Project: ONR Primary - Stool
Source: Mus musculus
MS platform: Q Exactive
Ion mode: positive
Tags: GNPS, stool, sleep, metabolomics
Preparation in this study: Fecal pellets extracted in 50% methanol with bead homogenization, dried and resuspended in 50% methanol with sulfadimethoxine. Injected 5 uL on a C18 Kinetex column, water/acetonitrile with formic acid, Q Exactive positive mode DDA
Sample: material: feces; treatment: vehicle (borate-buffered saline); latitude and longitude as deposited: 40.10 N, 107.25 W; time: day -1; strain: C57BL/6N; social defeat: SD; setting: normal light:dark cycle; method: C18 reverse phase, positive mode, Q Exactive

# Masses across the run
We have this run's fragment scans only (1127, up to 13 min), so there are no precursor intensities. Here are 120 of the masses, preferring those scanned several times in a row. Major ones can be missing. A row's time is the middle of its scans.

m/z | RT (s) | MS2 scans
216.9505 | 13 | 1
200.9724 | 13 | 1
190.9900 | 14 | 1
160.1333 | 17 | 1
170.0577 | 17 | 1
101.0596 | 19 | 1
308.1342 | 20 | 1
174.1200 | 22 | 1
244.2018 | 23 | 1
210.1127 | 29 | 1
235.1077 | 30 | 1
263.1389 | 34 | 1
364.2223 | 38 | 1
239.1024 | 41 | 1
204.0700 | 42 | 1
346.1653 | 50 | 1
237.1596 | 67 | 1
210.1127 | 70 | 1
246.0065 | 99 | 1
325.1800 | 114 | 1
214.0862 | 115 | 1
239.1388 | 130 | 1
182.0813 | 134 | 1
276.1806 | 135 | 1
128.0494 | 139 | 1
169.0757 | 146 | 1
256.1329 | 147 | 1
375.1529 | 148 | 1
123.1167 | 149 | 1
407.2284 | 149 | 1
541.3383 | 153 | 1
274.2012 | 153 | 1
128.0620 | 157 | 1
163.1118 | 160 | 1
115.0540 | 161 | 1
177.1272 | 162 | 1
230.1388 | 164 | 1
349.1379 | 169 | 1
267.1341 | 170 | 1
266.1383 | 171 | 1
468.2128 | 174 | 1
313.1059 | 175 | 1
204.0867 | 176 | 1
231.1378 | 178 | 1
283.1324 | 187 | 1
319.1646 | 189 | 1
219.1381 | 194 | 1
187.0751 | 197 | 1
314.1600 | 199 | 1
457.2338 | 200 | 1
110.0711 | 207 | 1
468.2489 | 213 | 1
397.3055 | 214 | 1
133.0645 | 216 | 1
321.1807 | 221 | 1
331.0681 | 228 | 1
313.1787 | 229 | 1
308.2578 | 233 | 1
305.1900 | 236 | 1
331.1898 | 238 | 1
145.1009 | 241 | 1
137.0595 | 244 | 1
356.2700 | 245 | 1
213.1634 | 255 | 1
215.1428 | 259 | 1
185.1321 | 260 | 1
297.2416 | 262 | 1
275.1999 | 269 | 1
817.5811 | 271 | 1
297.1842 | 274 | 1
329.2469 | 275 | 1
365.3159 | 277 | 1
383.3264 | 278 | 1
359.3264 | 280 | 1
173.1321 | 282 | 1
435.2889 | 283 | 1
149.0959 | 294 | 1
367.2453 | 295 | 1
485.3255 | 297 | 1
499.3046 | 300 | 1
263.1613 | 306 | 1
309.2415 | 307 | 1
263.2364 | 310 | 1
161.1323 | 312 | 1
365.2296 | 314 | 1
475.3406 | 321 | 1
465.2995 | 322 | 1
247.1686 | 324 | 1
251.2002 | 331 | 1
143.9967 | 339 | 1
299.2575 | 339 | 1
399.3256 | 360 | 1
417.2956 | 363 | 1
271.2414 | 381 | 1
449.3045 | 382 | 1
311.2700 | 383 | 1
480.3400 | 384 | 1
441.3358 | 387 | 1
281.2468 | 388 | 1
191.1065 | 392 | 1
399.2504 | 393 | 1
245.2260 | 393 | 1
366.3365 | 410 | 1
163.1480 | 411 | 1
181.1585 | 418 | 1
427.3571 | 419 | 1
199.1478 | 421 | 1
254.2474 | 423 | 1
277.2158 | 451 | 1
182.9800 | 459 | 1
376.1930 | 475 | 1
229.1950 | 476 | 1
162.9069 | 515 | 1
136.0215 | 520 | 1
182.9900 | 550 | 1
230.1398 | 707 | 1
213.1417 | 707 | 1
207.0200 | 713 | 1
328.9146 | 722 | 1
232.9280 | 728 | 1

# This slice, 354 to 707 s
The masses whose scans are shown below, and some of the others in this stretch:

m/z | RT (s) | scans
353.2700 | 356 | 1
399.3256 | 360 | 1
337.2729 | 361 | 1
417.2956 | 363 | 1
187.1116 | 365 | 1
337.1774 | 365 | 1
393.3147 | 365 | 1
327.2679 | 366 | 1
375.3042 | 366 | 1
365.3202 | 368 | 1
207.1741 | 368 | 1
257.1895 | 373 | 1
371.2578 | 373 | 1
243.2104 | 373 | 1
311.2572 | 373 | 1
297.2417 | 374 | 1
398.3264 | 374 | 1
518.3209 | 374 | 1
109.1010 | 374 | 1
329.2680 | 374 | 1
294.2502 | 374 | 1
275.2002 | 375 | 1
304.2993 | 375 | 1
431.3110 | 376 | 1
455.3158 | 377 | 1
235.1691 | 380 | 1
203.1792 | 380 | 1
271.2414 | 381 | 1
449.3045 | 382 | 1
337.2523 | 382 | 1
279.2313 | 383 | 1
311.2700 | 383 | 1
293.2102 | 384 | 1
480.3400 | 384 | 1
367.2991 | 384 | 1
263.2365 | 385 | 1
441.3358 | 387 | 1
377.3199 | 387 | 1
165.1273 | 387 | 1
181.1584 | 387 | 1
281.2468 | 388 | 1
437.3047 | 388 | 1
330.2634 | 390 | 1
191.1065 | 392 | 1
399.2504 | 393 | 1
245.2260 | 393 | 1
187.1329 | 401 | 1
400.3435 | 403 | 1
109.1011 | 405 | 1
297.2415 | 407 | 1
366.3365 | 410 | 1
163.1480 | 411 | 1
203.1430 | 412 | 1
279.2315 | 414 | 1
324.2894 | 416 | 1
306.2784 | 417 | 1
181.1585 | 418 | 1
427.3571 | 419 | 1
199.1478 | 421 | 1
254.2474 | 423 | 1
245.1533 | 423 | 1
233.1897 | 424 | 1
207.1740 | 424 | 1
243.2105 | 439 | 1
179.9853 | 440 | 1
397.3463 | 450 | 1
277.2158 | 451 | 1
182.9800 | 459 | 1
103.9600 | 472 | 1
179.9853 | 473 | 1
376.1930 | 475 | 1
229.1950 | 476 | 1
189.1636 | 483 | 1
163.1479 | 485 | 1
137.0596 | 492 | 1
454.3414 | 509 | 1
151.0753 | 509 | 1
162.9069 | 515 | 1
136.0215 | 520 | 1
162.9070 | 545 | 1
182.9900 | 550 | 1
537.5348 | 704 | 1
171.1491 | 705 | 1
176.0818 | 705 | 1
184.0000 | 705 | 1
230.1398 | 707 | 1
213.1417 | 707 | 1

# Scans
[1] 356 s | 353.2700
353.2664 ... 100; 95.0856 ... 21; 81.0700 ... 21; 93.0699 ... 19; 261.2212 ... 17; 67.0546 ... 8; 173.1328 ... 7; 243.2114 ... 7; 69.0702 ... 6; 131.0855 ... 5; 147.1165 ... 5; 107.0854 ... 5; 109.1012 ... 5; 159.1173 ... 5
Fragments with one fitting formula: 147.1165 C11H15+, 131.0855 C10H11+, 109.1012 C8H13+, 107.0854 C8H11+, 95.0856 C7H11+, 93.0699 C7H9+, 81.0700 C6H9+, 69.0702 C5H9+, 67.0546 C5H7+.

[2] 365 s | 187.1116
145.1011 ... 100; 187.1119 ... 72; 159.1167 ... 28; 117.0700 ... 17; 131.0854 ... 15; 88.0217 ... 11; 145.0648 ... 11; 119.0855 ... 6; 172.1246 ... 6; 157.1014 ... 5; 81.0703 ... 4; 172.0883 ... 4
Composition C13H15O+; not identified further.
Peaks:
117.0700 = C9H9+ (loss of C4H6O)
119.0855 = C9H11+ (loss of C4H4O)
131.0854 = C10H11+ (loss of C3H4O)
145.0648 = C10H9O+ (loss of C3H6)
145.1011 = C11H13+ (loss of C2H2O)
157.1014 = C12H13+ (loss of CH2O)
159.1167 = C12H15+ (loss of CO)
187.1119 = precursor

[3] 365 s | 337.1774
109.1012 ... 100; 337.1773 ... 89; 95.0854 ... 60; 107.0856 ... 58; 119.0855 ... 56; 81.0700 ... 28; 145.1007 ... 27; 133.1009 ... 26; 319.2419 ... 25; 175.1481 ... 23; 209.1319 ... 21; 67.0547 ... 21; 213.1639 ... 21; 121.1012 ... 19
C20H26NaO3+; most likely C20H26O3 as [M+Na]+. No structure assigned.
Peaks:
67.0547 = C5H7+
81.0700 = C6H9+
95.0854 = C7H11+
107.0856 = C8H11+
109.1012 = C8H13+
119.0855 = C9H11+
121.1012 = C9H13+
133.1009 = C10H13+
145.1007 = C11H13+ (loss of C9H13NaO3)
175.1481 = C13H19+ (loss of C7H7NaO3)
209.1319 = C16H17+ (loss of C4H9NaO3)
213.1639 = C16H21+ (loss of C4H5NaO3)
337.1773 = precursor

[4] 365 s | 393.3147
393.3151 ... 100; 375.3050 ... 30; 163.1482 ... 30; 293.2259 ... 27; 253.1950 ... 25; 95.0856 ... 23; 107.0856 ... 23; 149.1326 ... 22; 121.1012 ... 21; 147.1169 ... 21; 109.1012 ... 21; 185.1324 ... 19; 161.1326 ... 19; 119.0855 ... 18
Composition C28H41O+; not identified further.
Peaks:
95.0856 = C7H11+
107.0856 = C8H11+
109.1012 = C8H13+
119.0855 = C9H11+
121.1012 = C9H13+
147.1169 = C11H15+
149.1326 = C11H17+
161.1326 = C12H17+
163.1482 = C12H19+
185.1324 = C14H17+
253.1950 = C19H25+ (loss of C9H16O)
293.2259 = C22H29+ (loss of C6H12O)
375.3050 = C28H39+ (loss of H2O)
393.3151 = precursor

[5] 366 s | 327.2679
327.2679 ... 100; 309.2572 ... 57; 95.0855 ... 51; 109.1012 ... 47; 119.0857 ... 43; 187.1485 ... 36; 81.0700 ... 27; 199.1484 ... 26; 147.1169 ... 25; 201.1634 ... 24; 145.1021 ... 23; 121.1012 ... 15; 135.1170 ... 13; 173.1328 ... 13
Composition C23H35O+; not identified further.
Peaks:
81.0700 = C6H9+
95.0855 = C7H11+
109.1012 = C8H13+
119.0857 = C9H11+
121.1012 = C9H13+
135.1170 = C10H15+ (loss of C13H20O)
145.1021 = C11H13+ (loss of C12H22O)
147.1169 = C11H15+ (loss of C12H20O)
173.1328 = C13H17+ (loss of C10H18O)
187.1485 = C14H19+ (loss of C9H16O)
199.1484 = C15H19+ (loss of C8H16O)
201.1634 = C15H21+ (loss of C8H14O)
309.2572 = C23H33+ (loss of H2O)
327.2679 = precursor

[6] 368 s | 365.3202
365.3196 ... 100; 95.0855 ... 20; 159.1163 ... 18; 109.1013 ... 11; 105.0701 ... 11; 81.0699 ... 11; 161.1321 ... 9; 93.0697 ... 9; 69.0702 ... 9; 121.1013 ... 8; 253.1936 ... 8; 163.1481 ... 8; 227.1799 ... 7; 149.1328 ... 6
Tentative composition C27H41+. The call may need more than this one scan.
Peaks:
69.0702 = C5H9+
81.0699 = C6H9+
93.0697 = C7H9+
95.0855 = C7H11+
105.0701 = C8H9+
109.1013 = C8H13+
121.1013 = C9H13+
149.1328 = C11H17+
159.1163 = C12H15+
161.1321 = C12H17+
163.1481 = C12H19+
227.1799 = C17H23+ (loss of C10H18)
365.3196 = precursor

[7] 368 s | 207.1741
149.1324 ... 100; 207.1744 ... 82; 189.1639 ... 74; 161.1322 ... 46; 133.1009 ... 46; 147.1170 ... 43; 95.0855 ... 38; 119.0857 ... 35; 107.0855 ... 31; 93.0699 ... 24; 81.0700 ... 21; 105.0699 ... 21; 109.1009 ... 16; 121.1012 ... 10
Composition C14H23O+; not identified further.
Peaks:
81.0700 = C6H9+ (loss of C8H14O)
93.0699 = C7H9+ (loss of C7H14O)
95.0855 = C7H11+ (loss of C7H12O)
105.0699 = C8H9+ (loss of C6H14O)
107.0855 = C8H11+ (loss of C6H12O)
109.1009 = C8H13+ (loss of C6H10O)
119.0857 = C9H11+ (loss of C5H12O)
121.1012 = C9H13+ (loss of C5H10O)
133.1009 = C10H13+ (loss of C4H10O)
147.1170 = C11H15+ (loss of C3H8O)
149.1324 = C11H17+ (loss of C3H6O)
161.1322 = C12H17+ (loss of C2H6O)
189.1639 = C14H21+ (loss of H2O)
207.1744 = precursor
Structure candidates for C14H22O [M+H]+, most likely first:
0.10 alpha-Irone, CC(=O)C=CC1C(C)=CCC(C)C1(C)C
0.90 none of these

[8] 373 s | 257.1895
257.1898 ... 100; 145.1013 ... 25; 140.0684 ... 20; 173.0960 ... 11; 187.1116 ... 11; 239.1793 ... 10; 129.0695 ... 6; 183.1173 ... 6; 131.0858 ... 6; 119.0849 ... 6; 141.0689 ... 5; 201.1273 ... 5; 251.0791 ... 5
Composition C18H25O+; not identified further.
Peaks:
119.0849 = C9H11+ (loss of C9H14O)
129.0695 = C10H9+ (loss of C8H16O)
131.0858 = C10H11+ (loss of C8H14O)
145.1013 = C11H13+ (loss of C7H12O)
173.0960 = C12H13O+ (loss of C6H12)
183.1173 = C14H15+ (loss of C4H10O)
187.1116 = C13H15O+ (loss of C5H10)
201.1273 = C14H17O+ (loss of C4H8)
239.1793 = C18H23+ (loss of H2O)
257.1898 = precursor
Structure candidates for C18H24O [M+H]+, most likely first:
0.07 5,5,8,8-tetramethyl-3,4,6,7-tetrahydro-2H-anthracen-1-one, CC1(C)CCC(C)(C)c2cc3c(cc21)CCCC3=O
0.04 1,4,6,6,8,8-hexamethyl-2,7-dihydro-1H-as-indacen-3-one, Cc1cc2c(c3c1C(=O)CC3C)C(C)(C)CC2(C)C
0.04 CC1CC(=O)c2cc3c(cc21)C(C)(C)CCC3(C)C
0.03 CC(=O)C=Cc1ccc2c(c1)C(C)(C)CCC2(C)C
0.82 none of these

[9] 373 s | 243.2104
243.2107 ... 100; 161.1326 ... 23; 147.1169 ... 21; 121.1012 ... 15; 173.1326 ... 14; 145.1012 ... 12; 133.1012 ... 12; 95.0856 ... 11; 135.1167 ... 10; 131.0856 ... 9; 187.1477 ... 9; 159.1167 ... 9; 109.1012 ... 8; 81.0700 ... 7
Composition C18H27+; not identified further.
Peaks:
81.0700 = C6H9+ (loss of C12H18)
95.0856 = C7H11+ (loss of C11H16)
109.1012 = C8H13+ (loss of C10H14)
121.1012 = C9H13+ (loss of C9H14)
131.0856 = C10H11+ (loss of C8H16)
133.1012 = C10H13+ (loss of C8H14)
135.1167 = C10H15+ (loss of C8H12)
145.1012 = C11H13+ (loss of C7H14)
147.1169 = C11H15+ (loss of C7H12)
159.1167 = C12H15+ (loss of C6H12)
161.1326 = C12H17+ (loss of C6H10)
173.1326 = C13H17+ (loss of C5H10)
187.1477 = C14H19+ (loss of C4H8)
243.2107 = precursor

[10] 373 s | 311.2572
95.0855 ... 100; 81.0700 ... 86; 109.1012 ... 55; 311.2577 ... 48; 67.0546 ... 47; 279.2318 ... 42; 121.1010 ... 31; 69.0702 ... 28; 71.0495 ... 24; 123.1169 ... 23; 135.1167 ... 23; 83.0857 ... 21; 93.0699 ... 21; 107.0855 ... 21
Composition C19H35O3+; not identified further. Likely class: Fatty Acyls.
Peaks:
67.0546 = C5H7+
69.0702 = C5H9+
71.0495 = C4H7O+
81.0700 = C6H9+
83.0857 = C6H11+
93.0699 = C7H9+
95.0855 = C7H11+
107.0855 = C8H11+
109.1012 = C8H13+
121.1010 = C9H13+ (loss of C10H22O3)
123.1169 = C9H15+ (loss of C10H20O3)
135.1167 = C10H15+ (loss of C9H20O3)
279.2318 = C18H31O2+ (loss of CH4O)
311.2577 = precursor

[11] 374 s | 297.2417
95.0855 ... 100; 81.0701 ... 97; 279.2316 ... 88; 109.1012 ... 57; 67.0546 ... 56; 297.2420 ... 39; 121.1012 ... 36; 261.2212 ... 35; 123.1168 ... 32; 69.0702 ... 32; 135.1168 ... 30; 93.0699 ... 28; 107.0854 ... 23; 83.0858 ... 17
Composition C18H33O3+; not identified further.
Peaks:
67.0546 = C5H7+
69.0702 = C5H9+
81.0701 = C6H9+
83.0858 = C6H11+
93.0699 = C7H9+
95.0855 = C7H11+
107.0854 = C8H11+ (loss of C10H22O3)
109.1012 = C8H13+ (loss of C10H20O3)
121.1012 = C9H13+ (loss of C9H20O3)
123.1168 = C9H15+ (loss of C9H18O3)
135.1168 = C10H15+ (loss of C8H18O3)
261.2212 = C18H29O+ (loss of 2 H2O)
279.2316 = C18H31O2+ (loss of H2O)
297.2420 = precursor

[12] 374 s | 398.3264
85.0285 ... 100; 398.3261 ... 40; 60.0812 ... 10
Composition C23H44NO4+; not identified further. Likely class: Fatty Acyls.
Peaks:
60.0812 = C3H10N+
85.0285 = C4H5O2+
398.3261 = precursor

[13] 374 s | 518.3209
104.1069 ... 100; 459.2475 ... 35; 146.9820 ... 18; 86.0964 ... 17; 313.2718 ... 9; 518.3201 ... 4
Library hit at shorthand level: LPC 16:0 | C24H50NO7P | [M+Na]+. The spectrum gives chain length, not branching or attachment site.
Peaks:
86.0964 = C5H12N+
104.1069 = C5H14NO+
146.9820 = C2H5NaO4P+
459.2475 = C21H41NaO7P+ (loss of C3H9N)
518.3201 = precursor

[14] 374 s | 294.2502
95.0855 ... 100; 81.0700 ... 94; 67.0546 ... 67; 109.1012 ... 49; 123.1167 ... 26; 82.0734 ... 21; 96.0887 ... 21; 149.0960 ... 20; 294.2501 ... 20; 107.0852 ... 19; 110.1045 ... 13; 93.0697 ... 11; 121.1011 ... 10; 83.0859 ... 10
Tentatively the lipid FA 18:3 methyl ester (C19H32O2, [M+H]+). The selected precursor is its M+1 isotope peak.

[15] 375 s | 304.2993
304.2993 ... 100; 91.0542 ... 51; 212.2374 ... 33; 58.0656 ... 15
[M]+ of C21H38N: Benzododecinium, CCCCCCCCCCCC[N+](C)(C)Cc1ccccc1, or an isomer much like it. Likely class: Benzene and substituted derivatives.
Peaks:
58.0656 = C3H8N+
91.0542 = C7H7+
212.2374 = C14H30N+ (loss of C7H8)
304.2993 = precursor

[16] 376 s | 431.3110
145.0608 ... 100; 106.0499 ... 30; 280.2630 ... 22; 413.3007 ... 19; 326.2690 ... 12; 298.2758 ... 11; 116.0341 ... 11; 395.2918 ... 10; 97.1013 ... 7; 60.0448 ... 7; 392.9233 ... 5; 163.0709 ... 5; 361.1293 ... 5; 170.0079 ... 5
C22H43N2O6+; most likely C22H42N2O6 as [M+H]+. No structure assigned. Likely class: Carboxylic acids and derivatives.
Peaks:
60.0448 = C2H6NO+
97.1013 = C7H13+
106.0499 = C3H8NO3+
116.0341 = C4H6NO3+
145.0608 = C5H9N2O3+
163.0709 = C5H11N2O4+
170.0079 = C6H4NO5+
280.2630 = C18H34NO+ (loss of C4H9NO5)
326.2690 = C19H36NO3+ (loss of C3H7NO3)
395.2918 = C22H39N2O4+ (loss of 2 H2O)
413.3007 = C22H41N2O5+ (loss of H2O)

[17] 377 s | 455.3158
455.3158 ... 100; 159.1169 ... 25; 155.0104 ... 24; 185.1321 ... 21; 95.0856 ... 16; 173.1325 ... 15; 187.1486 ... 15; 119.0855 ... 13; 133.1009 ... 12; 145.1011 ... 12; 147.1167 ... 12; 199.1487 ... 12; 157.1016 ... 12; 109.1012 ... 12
Composition C29H43O4+; not identified further.
Peaks:
95.0856 = C7H11+
109.1012 = C8H13+
119.0855 = C9H11+
133.1009 = C10H13+
145.1011 = C11H13+
147.1167 = C11H15+
157.1016 = C12H13+
159.1169 = C12H15+
173.1325 = C13H17+
185.1321 = C14H17+
187.1486 = C14H19+
199.1487 = C15H19+
455.3158 = precursor

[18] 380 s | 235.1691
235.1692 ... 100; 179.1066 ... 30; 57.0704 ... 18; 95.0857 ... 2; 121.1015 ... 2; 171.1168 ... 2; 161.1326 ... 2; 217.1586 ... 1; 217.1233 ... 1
Composition C15H23O2+; not identified further.
Peaks:
57.0704 = C4H9+ (loss of C11H14O2)
95.0857 = C7H11+ (loss of C8H12O2)
121.1015 = C9H13+ (loss of C6H10O2)
161.1326 = C12H17+ (loss of C3H6O2)
171.1168 = C13H15+
179.1066 = C11H15O2+ (loss of C4H8)
217.1586 = C15H21O+ (loss of H2O)
235.1692 = precursor

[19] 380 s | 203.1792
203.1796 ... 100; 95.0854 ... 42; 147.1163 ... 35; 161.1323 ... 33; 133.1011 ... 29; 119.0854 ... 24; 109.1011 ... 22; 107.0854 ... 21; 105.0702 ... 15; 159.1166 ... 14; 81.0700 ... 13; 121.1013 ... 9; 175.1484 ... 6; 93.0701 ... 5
Composition C15H23+; not identified further.
Peaks:
81.0700 = C6H9+ (loss of C9H14)
93.0701 = C7H9+ (loss of C8H14)
95.0854 = C7H11+ (loss of C8H12)
105.0702 = C8H9+ (loss of C7H14)
107.0854 = C8H11+ (loss of C7H12)
109.1011 = C8H13+ (loss of C7H10)
119.0854 = C9H11+ (loss of C6H12)
121.1013 = C9H13+ (loss of C6H10)
133.1011 = C10H13+ (loss of C5H10)
147.1163 = C11H15+ (loss of C4H8)
159.1166 = C12H15+ (loss of C3H8)
161.1323 = C12H17+ (loss of C3H6)
175.1484 = C13H19+ (loss of C2H4)
203.1796 = precursor

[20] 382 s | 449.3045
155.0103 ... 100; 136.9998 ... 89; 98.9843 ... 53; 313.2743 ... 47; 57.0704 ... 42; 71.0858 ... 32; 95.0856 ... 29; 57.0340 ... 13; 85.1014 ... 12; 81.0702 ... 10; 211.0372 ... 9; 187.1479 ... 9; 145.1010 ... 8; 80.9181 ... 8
Composition C30H41O3+; not identified further. This scan alone may not settle the call. Much of the strong signal is not assigned to this ion.

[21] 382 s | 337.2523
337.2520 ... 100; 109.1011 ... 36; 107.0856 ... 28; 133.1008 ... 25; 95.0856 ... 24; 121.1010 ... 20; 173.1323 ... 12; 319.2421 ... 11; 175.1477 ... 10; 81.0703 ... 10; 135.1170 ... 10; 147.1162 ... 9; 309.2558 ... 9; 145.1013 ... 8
Composition C24H33O+; not identified further.
Peaks:
81.0703 = C6H9+
95.0856 = C7H11+
107.0856 = C8H11+
109.1011 = C8H13+
121.1010 = C9H13+
133.1008 = C10H13+
135.1170 = C10H15+
145.1013 = C11H13+ (loss of C13H20O)
147.1162 = C11H15+ (loss of C13H18O)
173.1323 = C13H17+ (loss of C11H16O)
175.1477 = C13H19+ (loss of C11H14O)
319.2421 = C24H31+ (loss of H2O)
337.2520 = precursor

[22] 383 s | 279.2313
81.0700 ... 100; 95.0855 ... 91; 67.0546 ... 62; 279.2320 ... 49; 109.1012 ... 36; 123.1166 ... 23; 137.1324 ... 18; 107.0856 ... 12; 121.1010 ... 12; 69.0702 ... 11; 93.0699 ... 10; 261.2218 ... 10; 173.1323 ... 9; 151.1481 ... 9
Composition C18H31O2+; not identified further. Likely class: Fatty Acyls.
Peaks:
67.0546 = C5H7+
69.0702 = C5H9+
81.0700 = C6H9+ (loss of C12H22O2)
93.0699 = C7H9+ (loss of C11H22O2)
95.0855 = C7H11+ (loss of C11H20O2)
107.0856 = C8H11+ (loss of C10H20O2)
109.1012 = C8H13+ (loss of C10H18O2)
121.1010 = C9H13+ (loss of C9H18O2)
123.1166 = C9H15+ (loss of C9H16O2)
137.1324 = C10H17+ (loss of C8H14O2)
151.1481 = C11H19+ (loss of C7H12O2)
261.2218 = C18H29O+ (loss of H2O)
279.2320 = precursor

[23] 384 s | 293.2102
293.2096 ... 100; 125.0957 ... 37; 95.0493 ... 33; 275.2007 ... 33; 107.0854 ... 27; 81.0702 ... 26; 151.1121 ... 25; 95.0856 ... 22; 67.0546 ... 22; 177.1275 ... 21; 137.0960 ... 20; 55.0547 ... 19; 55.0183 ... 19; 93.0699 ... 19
Composition C18H29O3+; not identified further.
Peaks:
55.0183 = C3H3O+
55.0547 = C4H7+
67.0546 = C5H7+
81.0702 = C6H9+
93.0699 = C7H9+
95.0493 = C6H7O+ (loss of C12H22O2)
95.0856 = C7H11+ (loss of C11H18O3)
107.0854 = C8H11+ (loss of C10H18O3)
125.0957 = C8H13O+ (loss of C10H16O2)
137.0960 = C9H13O+ (loss of C9H16O2)
151.1121 = C10H15O+ (loss of C8H14O2)
177.1275 = C12H17O+ (loss of C6H12O2)
275.2007 = C18H27O2+ (loss of H2O)
293.2096 = precursor

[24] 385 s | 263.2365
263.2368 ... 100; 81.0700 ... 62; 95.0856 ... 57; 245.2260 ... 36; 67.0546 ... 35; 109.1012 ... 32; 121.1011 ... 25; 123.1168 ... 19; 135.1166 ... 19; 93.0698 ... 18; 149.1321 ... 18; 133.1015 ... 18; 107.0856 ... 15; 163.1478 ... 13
Composition C18H31O+; not identified further. Likely class: Fatty Acyls.
Peaks:
67.0546 = C5H7+ (loss of C13H24O)
81.0700 = C6H9+ (loss of C12H22O)
93.0698 = C7H9+ (loss of C11H22O)
95.0856 = C7H11+ (loss of C11H20O)
107.0856 = C8H11+ (loss of C10H20O)
109.1012 = C8H13+ (loss of C10H18O)
121.1011 = C9H13+ (loss of C9H18O)
123.1168 = C9H15+ (loss of C9H16O)
133.1015 = C10H13+ (loss of C8H18O)
135.1166 = C10H15+ (loss of C8H16O)
149.1321 = C11H17+ (loss of C7H14O)
163.1478 = C12H19+ (loss of C6H12O)
245.2260 = C18H29+ (loss of H2O)
263.2368 = precursor

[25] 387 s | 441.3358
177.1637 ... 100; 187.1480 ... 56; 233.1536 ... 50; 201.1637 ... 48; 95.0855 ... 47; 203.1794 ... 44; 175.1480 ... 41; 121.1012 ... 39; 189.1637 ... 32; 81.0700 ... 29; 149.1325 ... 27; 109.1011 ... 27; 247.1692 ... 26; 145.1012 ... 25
Composition C29H45O3+; not identified further. Likely class: Prenol lipids.
Peaks:
81.0700 = C6H9+
95.0855 = C7H11+
109.1011 = C8H13+
121.1012 = C9H13+
145.1012 = C11H13+
149.1325 = C11H17+
175.1480 = C13H19+
177.1637 = C13H21+
187.1480 = C14H19+
189.1637 = C14H21+
201.1637 = C15H21+
203.1794 = C15H23+
233.1536 = C15H21O2+
247.1692 = C16H23O2+ (loss of C13H22O)

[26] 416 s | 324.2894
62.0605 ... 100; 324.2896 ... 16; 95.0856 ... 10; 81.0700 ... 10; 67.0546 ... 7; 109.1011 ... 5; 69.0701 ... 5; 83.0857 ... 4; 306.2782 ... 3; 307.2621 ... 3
Lipid NAE 18:2 (C20H37NO2, [M+H]+); chains and positions are not fixed.
Peaks:
62.0605 = C2H8NO+
67.0546 = C5H7+
69.0701 = C5H9+
81.0700 = C6H9+
95.0856 = C7H11+
109.1011 = C8H13+
324.2896 = precursor

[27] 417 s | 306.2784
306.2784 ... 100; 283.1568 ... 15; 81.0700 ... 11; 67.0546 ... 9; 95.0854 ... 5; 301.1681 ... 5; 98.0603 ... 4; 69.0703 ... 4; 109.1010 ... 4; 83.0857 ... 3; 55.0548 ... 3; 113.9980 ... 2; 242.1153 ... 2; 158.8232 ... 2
Appears at about the same time as scan 26, and together they fit one molecule, C20H37NO2, as [M+H]+ there and [M+H-H2O]+ here. The ion is then C20H36NO+.
Peaks:
55.0548 = C4H7+
67.0546 = C5H7+
69.0703 = C5H9+
81.0700 = C6H9+
83.0857 = C6H11+
95.0854 = C7H11+
98.0603 = C5H8NO+
109.1010 = C8H13+ (loss of C12H23NO)
306.2784 = precursor
Structure candidates for C20H35NO [M+H]+, most likely first:
0.27 Clavepictine B, CCCCCCC=CC=CC1CCCC2CCC(O)C(C)N12
0.03 C=CC(=C)OCC(C)(C)C(=C)CCC(C)(C)CCC(=N)CC
0.03 C=CC(=C)CCC(C)(C)C(=C)CCC(C)(C)COC(=N)CC
0.67 none of these

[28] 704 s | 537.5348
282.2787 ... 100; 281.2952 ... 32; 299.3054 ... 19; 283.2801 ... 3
[M+H]+ of C34H68N2O2; probably N-[2-(hexadecanoylamino)ethyl]hexadecanamide, CCCCCCCCCCCCCCCC(=O)NCCNC(=O)CCCCCCCCCCCCCCC or a near isomer. Likely class: Fatty Acyls.
Peaks:
281.2952 = C18H37N2+
282.2787 = C18H36NO+
299.3054 = C18H39N2O+

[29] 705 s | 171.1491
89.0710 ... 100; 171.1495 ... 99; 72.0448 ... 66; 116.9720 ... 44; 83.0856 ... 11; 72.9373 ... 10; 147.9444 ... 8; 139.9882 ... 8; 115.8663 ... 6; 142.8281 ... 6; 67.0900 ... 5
Tentatively 3-Cyclohexyl-1,1-dimethylurea, CN(C)C(=O)NC1CCCCC1 (C9H18N2O, [M+H]+).
Peaks:
72.0448 = C3H6NO+ (loss of C6H13N)
83.0856 = C6H11+ (loss of C3H8N2O)
89.0710 = C3H9N2O+ (loss of C6H10)
171.1495 = precursor
Structure candidates for C9H18N2O [M+H]+, most likely first:
0.57 3-Cyclohexyl-1,1-dimethylurea, CN(C)C(=O)NC1CCCCC1
0.43 none of these

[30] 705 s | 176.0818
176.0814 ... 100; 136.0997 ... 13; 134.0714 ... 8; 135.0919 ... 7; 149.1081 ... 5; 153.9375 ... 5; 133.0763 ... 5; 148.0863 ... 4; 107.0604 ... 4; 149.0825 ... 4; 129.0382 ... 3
Composition C9H10N3O+; not identified further. This scan alone may not settle the call.

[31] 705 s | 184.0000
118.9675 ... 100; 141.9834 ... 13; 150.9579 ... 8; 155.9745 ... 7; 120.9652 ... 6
Reads as inorganic or metal-containing ion.

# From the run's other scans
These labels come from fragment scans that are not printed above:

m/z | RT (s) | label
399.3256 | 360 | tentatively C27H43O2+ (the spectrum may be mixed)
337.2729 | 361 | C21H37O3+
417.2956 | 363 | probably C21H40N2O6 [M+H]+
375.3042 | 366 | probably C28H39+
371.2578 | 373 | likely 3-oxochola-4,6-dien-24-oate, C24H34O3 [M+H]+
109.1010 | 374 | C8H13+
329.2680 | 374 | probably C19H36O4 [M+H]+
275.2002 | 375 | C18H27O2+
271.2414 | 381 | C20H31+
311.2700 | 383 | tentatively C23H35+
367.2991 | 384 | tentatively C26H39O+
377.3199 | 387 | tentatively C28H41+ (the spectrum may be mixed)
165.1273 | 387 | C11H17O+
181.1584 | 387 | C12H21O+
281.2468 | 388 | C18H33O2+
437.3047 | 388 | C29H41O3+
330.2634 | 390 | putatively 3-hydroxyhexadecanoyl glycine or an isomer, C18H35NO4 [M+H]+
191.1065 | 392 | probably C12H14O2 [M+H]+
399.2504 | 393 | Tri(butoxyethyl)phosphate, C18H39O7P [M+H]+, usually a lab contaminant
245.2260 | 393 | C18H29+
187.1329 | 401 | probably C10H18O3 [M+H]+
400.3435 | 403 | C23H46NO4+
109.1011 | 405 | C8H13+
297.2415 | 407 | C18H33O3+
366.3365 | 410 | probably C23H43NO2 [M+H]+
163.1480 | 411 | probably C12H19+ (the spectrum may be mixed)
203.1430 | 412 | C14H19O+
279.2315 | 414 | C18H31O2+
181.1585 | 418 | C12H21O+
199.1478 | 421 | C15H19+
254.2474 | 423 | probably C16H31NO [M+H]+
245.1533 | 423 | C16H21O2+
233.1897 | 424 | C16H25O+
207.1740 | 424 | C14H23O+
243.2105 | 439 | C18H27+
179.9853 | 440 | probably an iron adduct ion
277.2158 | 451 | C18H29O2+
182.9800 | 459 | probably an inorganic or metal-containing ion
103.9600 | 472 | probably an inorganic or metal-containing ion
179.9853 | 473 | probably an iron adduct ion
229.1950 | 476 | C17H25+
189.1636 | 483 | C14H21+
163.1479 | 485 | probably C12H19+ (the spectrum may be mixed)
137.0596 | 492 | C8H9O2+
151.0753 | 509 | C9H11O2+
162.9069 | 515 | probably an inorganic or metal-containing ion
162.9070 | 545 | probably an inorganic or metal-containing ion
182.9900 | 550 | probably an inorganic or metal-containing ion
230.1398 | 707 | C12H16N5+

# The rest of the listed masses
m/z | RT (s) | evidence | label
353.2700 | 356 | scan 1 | no label
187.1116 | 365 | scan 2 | C13H15O+
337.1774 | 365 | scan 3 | probably C20H26O3 [M+Na]+
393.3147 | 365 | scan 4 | C28H41O+
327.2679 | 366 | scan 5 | C23H35O+
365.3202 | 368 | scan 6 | tentatively C27H41+
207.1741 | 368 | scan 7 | C14H23O+
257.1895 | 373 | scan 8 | C18H25O+
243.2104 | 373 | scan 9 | C18H27+
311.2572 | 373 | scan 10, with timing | probably [M+H-H2O]+ of the molecule that gives 329.2680 (C19H36O4)
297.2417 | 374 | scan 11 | C18H33O3+
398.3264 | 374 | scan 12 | C23H44NO4+
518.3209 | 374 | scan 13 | putatively LPC 16:0, C24H50NO7P [M+Na]+
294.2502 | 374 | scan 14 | perhaps an isotope peak of C19H33O2+
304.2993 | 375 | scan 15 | Benzododecinium or an isomer, C21H38N [M]+, usually a lab contaminant
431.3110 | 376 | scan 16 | probably C22H42N2O6 [M+H]+
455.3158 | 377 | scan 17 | C29H43O4+
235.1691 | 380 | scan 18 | C15H23O2+
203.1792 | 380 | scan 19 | C15H23+
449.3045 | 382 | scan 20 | probably C30H41O3+ (the spectrum may be mixed)
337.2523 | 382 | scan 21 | C24H33O+
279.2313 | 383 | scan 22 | C18H31O2+
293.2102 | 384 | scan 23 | C18H29O3+
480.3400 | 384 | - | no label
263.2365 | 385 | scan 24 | C18H31O+
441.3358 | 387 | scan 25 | C29H45O3+
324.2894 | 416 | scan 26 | NAE 18:2, C20H37NO2 [M+H]+
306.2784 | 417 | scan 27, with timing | probably [M+H-H2O]+ of the molecule that gives 324.2894 (NAE 18:2)
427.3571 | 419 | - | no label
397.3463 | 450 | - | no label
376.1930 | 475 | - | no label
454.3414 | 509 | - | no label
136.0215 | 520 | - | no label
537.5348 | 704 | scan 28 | likely N-[2-(hexadecanoylamino)ethyl]hexadecanamide or an isomer, C34H68N2O2 [M+H]+, usually a lab contaminant
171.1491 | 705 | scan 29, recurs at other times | tentatively 3-Cyclohexyl-1,1-dimethylurea, C9H18N2O [M+H]+ (perhaps background, or a peak's tail)
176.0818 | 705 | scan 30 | probably C9H10N3O+
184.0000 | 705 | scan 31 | probably an inorganic or metal-containing ion
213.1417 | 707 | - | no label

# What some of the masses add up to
- At 374 s, 2 masses probably come from one molecule, C19H36O4: 329.2680 [M+H]+ and 311.2572 [M+H-H2O]+.
- At 416 s, 2 masses probably come from one molecule, NAE 18:2 (C20H37NO2): 324.2894 [M+H]+ and 306.2784 [M+H-H2O]+.